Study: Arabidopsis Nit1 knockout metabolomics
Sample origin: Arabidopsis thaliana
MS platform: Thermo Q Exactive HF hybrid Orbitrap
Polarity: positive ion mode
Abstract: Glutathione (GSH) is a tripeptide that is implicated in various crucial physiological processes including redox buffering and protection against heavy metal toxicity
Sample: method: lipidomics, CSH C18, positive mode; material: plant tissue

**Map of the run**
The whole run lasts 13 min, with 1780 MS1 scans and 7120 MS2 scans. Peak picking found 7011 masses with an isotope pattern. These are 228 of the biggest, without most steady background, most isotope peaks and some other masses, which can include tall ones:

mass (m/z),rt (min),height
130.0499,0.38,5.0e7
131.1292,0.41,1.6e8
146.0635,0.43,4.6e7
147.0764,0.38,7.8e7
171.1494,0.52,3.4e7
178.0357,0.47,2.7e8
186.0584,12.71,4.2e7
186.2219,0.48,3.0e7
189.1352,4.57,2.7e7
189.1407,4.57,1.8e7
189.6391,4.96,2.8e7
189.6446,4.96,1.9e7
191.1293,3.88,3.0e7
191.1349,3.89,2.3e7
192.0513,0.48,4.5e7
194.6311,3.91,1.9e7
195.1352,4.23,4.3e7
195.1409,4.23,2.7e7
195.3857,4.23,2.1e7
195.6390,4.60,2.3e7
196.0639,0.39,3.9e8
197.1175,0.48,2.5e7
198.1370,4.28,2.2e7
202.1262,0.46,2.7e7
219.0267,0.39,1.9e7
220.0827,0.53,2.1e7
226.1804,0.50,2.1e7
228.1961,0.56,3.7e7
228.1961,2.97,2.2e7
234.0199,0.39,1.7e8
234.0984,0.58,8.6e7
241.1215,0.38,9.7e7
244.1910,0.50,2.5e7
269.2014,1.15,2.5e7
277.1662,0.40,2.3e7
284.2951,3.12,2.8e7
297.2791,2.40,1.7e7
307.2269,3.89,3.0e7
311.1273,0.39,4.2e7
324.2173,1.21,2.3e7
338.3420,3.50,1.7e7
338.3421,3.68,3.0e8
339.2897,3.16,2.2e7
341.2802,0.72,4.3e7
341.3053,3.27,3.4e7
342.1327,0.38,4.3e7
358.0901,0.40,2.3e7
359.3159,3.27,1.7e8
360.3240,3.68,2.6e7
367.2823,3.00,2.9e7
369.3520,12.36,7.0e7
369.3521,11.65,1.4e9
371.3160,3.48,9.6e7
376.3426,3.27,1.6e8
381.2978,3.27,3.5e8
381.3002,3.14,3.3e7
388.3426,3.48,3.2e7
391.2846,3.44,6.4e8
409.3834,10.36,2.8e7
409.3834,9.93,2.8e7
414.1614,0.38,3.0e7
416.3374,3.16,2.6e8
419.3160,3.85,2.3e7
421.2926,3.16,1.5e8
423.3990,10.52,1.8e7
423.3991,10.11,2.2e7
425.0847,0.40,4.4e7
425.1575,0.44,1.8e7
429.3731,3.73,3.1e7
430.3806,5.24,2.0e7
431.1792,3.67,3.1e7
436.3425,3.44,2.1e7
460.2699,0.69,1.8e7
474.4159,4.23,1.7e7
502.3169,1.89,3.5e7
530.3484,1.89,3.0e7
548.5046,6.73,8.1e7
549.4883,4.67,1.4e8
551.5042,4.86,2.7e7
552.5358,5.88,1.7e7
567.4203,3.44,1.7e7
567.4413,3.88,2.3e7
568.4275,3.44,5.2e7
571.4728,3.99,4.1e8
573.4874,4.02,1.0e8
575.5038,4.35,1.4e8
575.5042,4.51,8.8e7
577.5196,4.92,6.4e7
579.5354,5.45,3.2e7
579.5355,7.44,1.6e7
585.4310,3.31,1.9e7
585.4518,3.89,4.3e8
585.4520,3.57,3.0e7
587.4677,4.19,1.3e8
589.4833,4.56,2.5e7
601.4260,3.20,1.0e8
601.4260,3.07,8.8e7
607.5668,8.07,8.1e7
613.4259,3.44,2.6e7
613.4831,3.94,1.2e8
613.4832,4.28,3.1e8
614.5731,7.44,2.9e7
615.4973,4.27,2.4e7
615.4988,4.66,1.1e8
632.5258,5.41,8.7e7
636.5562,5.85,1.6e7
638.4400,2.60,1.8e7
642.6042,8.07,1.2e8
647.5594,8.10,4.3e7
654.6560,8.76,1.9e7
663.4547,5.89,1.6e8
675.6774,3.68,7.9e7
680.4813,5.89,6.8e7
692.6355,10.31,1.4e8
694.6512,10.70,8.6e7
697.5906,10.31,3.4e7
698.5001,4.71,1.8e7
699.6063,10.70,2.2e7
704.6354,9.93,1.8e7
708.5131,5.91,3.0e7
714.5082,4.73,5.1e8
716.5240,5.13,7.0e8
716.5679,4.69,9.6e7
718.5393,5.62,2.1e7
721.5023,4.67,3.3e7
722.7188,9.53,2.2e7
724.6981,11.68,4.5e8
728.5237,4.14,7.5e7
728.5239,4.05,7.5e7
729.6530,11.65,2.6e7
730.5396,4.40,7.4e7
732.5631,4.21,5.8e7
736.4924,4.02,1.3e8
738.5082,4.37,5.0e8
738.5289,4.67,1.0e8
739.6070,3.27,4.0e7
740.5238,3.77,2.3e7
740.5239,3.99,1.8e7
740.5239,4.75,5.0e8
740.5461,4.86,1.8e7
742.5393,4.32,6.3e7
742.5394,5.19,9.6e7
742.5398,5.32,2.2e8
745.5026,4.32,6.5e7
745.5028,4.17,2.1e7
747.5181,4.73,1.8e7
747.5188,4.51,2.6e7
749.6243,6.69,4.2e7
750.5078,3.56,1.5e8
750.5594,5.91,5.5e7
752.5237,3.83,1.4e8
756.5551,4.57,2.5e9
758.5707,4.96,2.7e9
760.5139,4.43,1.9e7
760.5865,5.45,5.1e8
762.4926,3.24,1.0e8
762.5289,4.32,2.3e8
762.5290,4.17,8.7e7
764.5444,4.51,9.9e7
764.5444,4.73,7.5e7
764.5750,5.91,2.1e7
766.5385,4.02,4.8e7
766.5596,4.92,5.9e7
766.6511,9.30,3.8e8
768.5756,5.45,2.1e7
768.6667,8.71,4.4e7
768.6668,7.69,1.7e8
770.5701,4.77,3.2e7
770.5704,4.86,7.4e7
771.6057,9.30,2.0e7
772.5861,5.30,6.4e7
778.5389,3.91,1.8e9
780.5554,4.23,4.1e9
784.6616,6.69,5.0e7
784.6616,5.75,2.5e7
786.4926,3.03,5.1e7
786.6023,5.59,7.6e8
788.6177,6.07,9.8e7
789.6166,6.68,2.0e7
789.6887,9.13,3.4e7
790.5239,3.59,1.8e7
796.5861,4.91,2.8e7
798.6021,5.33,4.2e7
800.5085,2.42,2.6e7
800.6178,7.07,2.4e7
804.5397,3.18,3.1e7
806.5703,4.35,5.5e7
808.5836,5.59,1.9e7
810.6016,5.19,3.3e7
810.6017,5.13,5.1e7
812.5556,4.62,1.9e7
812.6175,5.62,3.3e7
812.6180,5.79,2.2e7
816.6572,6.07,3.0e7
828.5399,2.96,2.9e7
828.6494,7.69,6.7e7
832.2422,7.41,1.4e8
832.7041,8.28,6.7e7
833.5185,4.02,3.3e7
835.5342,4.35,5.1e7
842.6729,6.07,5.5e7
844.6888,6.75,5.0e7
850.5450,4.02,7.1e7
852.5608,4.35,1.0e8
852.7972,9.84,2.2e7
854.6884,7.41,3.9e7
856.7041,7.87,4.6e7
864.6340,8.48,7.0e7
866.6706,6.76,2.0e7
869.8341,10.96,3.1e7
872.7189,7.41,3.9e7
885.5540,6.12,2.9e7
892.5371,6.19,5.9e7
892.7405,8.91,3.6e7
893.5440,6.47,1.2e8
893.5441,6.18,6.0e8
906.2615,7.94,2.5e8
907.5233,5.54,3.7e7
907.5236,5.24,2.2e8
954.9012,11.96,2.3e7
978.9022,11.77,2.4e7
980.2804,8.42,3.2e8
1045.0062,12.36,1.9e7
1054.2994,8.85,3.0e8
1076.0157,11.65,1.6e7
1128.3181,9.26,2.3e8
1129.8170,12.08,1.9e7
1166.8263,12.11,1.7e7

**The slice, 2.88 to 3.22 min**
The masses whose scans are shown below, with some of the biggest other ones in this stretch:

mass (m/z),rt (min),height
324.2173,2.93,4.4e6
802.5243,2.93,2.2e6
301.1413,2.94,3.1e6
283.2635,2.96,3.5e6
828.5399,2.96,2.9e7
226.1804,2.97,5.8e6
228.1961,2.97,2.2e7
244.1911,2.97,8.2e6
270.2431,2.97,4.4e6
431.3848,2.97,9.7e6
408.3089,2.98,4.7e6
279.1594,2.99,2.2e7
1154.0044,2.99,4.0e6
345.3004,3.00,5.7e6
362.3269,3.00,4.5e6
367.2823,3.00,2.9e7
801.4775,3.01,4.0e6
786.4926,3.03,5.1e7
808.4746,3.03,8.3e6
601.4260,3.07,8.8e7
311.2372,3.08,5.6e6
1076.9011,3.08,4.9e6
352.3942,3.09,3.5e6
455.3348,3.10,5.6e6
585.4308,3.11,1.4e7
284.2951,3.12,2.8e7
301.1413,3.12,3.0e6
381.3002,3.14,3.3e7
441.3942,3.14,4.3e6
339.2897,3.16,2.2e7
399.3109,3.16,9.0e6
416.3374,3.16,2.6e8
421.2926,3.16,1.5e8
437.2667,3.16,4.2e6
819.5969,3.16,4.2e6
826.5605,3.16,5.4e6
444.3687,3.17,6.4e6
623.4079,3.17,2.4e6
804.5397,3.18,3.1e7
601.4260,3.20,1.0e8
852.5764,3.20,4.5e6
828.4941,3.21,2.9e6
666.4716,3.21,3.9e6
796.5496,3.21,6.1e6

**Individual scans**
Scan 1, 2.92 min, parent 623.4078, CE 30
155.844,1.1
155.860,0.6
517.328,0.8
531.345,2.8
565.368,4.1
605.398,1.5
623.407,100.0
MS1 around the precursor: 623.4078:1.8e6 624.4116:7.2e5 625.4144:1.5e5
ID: Mass differences fit H2O to 605.398. Likely formula C40H56O4 ([M+Na]+, ion C40H56NaO4+).

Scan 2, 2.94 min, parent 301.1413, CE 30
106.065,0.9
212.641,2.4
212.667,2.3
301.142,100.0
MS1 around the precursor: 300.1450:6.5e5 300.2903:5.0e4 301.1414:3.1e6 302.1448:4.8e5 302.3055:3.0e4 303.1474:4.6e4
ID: The ion is C16H22NaO4+. This ion alone may not settle the call.

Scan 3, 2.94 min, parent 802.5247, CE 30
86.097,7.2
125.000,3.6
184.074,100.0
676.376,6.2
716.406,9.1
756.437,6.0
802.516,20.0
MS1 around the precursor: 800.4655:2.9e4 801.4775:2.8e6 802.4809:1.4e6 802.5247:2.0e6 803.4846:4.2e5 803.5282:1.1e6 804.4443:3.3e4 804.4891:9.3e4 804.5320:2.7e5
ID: Likely formula C42H76NO11P ([M+H]+, ion C42H77NO11P+).

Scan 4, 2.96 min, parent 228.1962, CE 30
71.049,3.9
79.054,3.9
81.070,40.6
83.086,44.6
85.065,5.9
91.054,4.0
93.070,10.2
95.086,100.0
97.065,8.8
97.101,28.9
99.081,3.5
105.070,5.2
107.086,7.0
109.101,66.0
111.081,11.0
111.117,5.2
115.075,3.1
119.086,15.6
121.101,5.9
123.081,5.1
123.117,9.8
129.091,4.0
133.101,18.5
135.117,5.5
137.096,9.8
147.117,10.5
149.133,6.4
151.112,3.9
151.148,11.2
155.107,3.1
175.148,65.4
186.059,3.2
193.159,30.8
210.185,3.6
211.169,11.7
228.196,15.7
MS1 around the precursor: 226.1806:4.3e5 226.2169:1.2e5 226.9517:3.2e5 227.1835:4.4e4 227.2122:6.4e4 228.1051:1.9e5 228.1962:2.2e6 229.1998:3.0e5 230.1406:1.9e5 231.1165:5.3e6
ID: Peaks explained: 109.101 C8H13+, 95.086 C7H11+. The ion is C13H26NO2+. Class: Fatty Acyls.

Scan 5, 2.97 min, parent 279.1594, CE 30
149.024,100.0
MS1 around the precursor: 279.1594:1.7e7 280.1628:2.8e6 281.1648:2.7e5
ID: [M+H]+ of C16H22O4; a weak lead is Dibutyl phthalate, CCCCOC(=O)c1ccccc1C(=O)OCCCC or something close to it. Class: Benzene and substituted derivatives.
Ranked candidates for C16H22O4 [M+H]+: Dibutyl phthalate, CCCCOC(=O)c1ccccc1C(=O)OCCCC 48%; Diisobutyl phthalate, CC(C)COC(=O)c1ccccc1C(=O)OCC(C)C 6%; Octyl hydrogen phthalate, CCCCCCCCOC(=O)c1ccccc1C(=O)O 6%; Butyl isobutyl phthalate, CCCCOC(=O)c1ccccc1C(=O)OCC(C)C 3%; none of these 37%

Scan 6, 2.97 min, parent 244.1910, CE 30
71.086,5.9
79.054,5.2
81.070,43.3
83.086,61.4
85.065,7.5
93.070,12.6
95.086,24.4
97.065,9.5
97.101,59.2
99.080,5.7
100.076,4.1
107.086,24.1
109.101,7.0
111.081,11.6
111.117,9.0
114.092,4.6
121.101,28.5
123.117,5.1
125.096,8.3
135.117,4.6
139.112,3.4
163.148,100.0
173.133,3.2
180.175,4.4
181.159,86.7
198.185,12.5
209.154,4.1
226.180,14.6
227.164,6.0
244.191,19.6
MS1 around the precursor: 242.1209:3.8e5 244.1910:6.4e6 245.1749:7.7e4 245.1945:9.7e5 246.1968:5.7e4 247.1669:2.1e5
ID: The ion is C13H26NO3+.

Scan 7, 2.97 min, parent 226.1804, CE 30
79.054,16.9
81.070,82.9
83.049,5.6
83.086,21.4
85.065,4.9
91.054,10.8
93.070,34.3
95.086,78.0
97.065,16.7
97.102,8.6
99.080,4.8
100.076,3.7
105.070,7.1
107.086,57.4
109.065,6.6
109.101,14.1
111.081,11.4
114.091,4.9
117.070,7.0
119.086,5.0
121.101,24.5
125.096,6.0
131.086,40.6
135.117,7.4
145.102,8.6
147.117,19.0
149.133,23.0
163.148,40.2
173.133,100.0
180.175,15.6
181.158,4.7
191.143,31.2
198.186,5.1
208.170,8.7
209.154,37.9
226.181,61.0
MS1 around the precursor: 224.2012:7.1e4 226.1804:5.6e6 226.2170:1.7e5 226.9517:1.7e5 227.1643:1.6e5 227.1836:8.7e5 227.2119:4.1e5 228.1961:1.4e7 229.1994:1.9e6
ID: Appears at about the same time as scan 6, which has this ion among its fragments, so it may be a piece broken off in the ion source. Without that clue: Level 3: related to the [M+H-H2O]+ ion of Brassylic acid, O=C(O)CCCCCCCCCCCC(=O)O, with +HN -O (-0.9840 Da). 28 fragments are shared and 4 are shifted. Ion formula C13H24NO2+. Reads as O replaced by NH (such as acid to amide). The formula is firmer than the structure.

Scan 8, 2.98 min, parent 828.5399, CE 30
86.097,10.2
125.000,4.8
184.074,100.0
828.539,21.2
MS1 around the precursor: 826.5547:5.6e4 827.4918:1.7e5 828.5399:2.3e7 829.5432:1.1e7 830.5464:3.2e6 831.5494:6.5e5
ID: Probably PC 36:5;O3, C44H78NO11P, as [M+H]+.

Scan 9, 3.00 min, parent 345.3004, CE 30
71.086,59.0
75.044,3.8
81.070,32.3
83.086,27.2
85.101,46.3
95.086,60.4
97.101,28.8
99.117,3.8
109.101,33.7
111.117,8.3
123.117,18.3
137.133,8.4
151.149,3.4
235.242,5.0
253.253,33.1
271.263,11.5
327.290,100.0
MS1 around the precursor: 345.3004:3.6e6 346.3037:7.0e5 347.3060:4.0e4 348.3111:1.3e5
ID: Mass differences fit H2O to 327.290. Probably MG 17:0, C20H40O4, as [M+H]+.

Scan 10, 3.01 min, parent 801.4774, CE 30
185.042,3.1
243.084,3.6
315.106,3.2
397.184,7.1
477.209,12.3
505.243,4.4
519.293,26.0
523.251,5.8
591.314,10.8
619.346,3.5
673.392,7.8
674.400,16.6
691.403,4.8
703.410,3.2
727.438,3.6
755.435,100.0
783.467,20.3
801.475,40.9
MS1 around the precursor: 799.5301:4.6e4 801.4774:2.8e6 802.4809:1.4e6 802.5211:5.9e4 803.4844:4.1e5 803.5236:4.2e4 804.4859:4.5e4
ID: Mass differences fit H2O to 783.467, C2H6O to 755.435. Formula: undetermined. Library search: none.

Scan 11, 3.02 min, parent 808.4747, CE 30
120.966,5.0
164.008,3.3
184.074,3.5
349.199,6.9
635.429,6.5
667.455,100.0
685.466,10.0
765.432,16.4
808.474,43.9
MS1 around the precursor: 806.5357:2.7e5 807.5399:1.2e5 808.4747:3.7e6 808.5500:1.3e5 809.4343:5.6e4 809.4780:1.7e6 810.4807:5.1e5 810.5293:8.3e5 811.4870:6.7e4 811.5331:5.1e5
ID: Mass differences fit C2H8NO4P to 667.455. Probably PE 36:5;O3, C41H72NO11P, as [M+Na]+.

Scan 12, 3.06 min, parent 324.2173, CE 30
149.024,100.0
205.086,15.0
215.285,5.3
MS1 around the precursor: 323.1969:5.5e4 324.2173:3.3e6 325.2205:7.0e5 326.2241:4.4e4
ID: Likely formula C18H26O4 ([M+NH4]+, ion C18H30NO4+). Class: Benzene and substituted derivatives.
Ranked candidates for C18H26O4 [M+NH4]+: 1-O-butyl 2-O-hexyl benzene-1,2-dicarboxylate, CCCCCCOC(=O)c1ccccc1C(=O)OCCCC 18%; none of these 82%

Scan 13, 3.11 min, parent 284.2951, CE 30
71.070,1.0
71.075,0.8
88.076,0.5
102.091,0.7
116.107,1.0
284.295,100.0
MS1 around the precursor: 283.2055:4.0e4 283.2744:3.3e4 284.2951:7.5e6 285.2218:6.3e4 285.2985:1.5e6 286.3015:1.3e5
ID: Fragments: 116.107 C6H14NO+, 102.091 C5H12NO+, 88.076 C4H10NO+. Likely formula C18H37NO ([M+H]+, ion C18H38NO+).
Ranked candidates for C18H37NO [M+H]+: N,N-dimethylhexadecanamide, CCCCCCCCCCCCCCCC(=O)N(C)C 10%; none of these 90%

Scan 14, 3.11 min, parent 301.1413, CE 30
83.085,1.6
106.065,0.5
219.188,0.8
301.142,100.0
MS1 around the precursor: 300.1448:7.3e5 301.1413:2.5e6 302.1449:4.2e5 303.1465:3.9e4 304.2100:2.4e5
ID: [M+Na]+ of C16H22O4; a weak lead is Dibutyl phthalate, CCCCOC(=O)c1ccccc1C(=O)OCCCC or something close to it. Class: Benzene and substituted derivatives. This ion alone may not settle the call.

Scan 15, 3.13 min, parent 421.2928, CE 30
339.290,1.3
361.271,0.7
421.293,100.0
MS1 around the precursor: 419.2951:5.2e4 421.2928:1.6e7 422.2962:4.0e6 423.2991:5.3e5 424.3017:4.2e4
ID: Mass differences fit C2H4O2 to 361.271. Assigned ions: 361.271 C21H38NaO3+, 339.290 C21H39O3+. Best ion formula, uncertain: C23H42NaO5+.

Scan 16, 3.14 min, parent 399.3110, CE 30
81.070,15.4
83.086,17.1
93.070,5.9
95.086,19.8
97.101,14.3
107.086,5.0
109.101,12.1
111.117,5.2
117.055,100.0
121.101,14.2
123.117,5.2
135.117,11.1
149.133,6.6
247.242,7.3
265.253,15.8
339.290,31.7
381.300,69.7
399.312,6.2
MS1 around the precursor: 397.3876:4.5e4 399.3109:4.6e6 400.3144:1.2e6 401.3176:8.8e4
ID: Elutes with scan 15, and together they fit one molecule, C23H42O5, as [M+Na]+ there and [M+H]+ here. So this ion is probably C23H43O5+.

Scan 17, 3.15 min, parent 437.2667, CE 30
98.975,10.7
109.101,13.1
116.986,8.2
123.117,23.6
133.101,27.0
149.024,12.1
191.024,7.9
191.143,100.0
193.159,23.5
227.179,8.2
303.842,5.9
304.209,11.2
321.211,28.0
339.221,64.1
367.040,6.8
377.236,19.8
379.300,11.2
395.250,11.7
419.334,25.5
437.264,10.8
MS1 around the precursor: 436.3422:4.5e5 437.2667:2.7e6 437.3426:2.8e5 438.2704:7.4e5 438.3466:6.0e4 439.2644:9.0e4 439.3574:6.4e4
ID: Appears at about the same time as scan 15, and together they fit one molecule, C23H42O5, as [M+Na]+ there and [M+K]+ here. So this ion is probably C23H42KO5+.

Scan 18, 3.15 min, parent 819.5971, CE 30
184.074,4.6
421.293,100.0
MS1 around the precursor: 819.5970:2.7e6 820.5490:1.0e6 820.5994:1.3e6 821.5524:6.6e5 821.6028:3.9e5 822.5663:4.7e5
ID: Elutes with scan 15, and the two masses fit one molecule, C23H42O5, as [M+Na]+ there and [2M+Na]+ here. So this ion is probably C46H84NaO10+.

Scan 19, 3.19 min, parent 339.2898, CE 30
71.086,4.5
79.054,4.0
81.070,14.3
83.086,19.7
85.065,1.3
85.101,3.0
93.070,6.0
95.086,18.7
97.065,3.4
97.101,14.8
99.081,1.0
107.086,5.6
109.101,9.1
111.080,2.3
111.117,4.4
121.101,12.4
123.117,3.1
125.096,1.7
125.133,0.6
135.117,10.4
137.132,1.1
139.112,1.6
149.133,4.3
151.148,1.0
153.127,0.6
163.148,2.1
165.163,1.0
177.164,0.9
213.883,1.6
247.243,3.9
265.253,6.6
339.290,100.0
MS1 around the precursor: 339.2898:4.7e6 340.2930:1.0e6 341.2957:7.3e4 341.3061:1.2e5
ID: Appears at about the same time as scan 15, whose fragments include this mass, so it may be a piece formed before the scan. From this scan alone: The ion is C21H39O3+. Class: Glycerolipids. Possibly formed in the source.

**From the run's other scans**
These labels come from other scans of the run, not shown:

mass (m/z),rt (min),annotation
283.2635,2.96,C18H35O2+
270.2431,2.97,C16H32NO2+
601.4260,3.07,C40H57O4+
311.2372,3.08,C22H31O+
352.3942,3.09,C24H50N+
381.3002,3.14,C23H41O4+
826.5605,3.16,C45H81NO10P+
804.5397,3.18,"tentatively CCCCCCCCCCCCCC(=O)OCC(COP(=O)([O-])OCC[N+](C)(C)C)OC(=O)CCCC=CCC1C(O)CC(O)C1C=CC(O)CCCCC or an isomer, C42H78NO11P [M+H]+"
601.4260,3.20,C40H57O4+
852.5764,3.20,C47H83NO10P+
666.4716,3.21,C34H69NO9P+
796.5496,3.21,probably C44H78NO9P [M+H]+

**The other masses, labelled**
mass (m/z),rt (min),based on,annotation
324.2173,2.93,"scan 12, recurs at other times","probably C18H26O4 [M+NH4]+ (perhaps background, or a peak's tail)"
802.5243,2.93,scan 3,probably C42H76NO11P [M+H]+
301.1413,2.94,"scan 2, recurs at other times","probably C16H22NaO4+ (perhaps background, or a peak's tail)"
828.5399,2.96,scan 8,"likely PC 36:5;O3, C44H78NO11P [M+H]+"
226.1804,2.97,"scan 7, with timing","C13H24NO2+, probably an in-source fragment of the molecule that gives 244.1911 (C13H26NO3+)"
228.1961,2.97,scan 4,C13H26NO2+
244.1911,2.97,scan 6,C13H26NO3+
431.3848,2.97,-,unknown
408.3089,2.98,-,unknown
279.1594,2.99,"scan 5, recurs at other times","tentatively Dibutyl phthalate or an isomer, C16H22O4 [M+H]+, usually a lab contaminant (perhaps background, or a peak's tail)"
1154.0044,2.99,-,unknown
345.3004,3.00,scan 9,"likely MG 17:0, C20H40O4 [M+H]+"
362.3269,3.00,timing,probably [M+NH4]+ of the molecule that gives 345.3004 (likely MG 17:0)
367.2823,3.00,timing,probably [M+Na]+ of the molecule that gives 345.3004 (likely MG 17:0)
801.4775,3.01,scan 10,unknown
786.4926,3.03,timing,probably [M+H]+ of the molecule that gives 808.4746 (likely PE 36:5;O3)
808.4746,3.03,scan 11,"likely PE 36:5;O3, C41H72NO11P [M+Na]+"
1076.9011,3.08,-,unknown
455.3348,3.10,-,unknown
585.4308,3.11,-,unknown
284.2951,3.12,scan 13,probably C18H37NO [M+H]+
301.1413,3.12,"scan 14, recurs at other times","tentatively Dibutyl phthalate or an isomer, C16H22O4 [M+Na]+, usually a lab contaminant (perhaps background, or a peak's tail)"
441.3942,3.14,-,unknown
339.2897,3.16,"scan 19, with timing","C21H39O3+, probably an in-source fragment of the molecule that gives 421.2926 (tentatively C23H42O5)"
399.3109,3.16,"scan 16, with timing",probably [M+H]+ of the molecule that gives 421.2926 (tentatively C23H42O5)
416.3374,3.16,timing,probably [M+NH4]+ of the molecule that gives 421.2926 (tentatively C23H42O5)
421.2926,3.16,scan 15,"tentatively C23H42NaO5+, which with 399.3109, 416.3374, 437.2667, 819.5969 and 339.2897 fits [M+Na]+ of C23H42O5"
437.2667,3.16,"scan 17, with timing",probably [M+K]+ of the molecule that gives 421.2926 (tentatively C23H42O5)
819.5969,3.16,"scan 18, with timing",probably [2M+Na]+ of the molecule that gives 421.2926 (tentatively C23H42O5)
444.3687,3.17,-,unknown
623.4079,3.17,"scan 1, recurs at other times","probably C40H56O4 [M+Na]+ (perhaps background, or a peak's tail)"
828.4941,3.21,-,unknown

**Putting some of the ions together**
- At 3.00 min, 3 masses probably come from one molecule, likely MG 17:0 (C20H40O4): 345.3004 [M+H]+, 367.2823 [M+Na]+ and 362.3269 [M+NH4]+.
- At 3.03 min, 2 masses probably come from one molecule, likely PE 36:5;O3 (C41H72NO11P): 808.4746 [M+Na]+ and 786.4926 [M+H]+.
- At 3.16 min, 6 masses probably come from one molecule, C23H42O5: 421.2926 [M+Na]+, 399.3109 [M+H]+, 416.3374 [M+NH4]+, 437.2667 [M+K]+, 819.5969 [2M+Na]+ and 339.2897 fragment.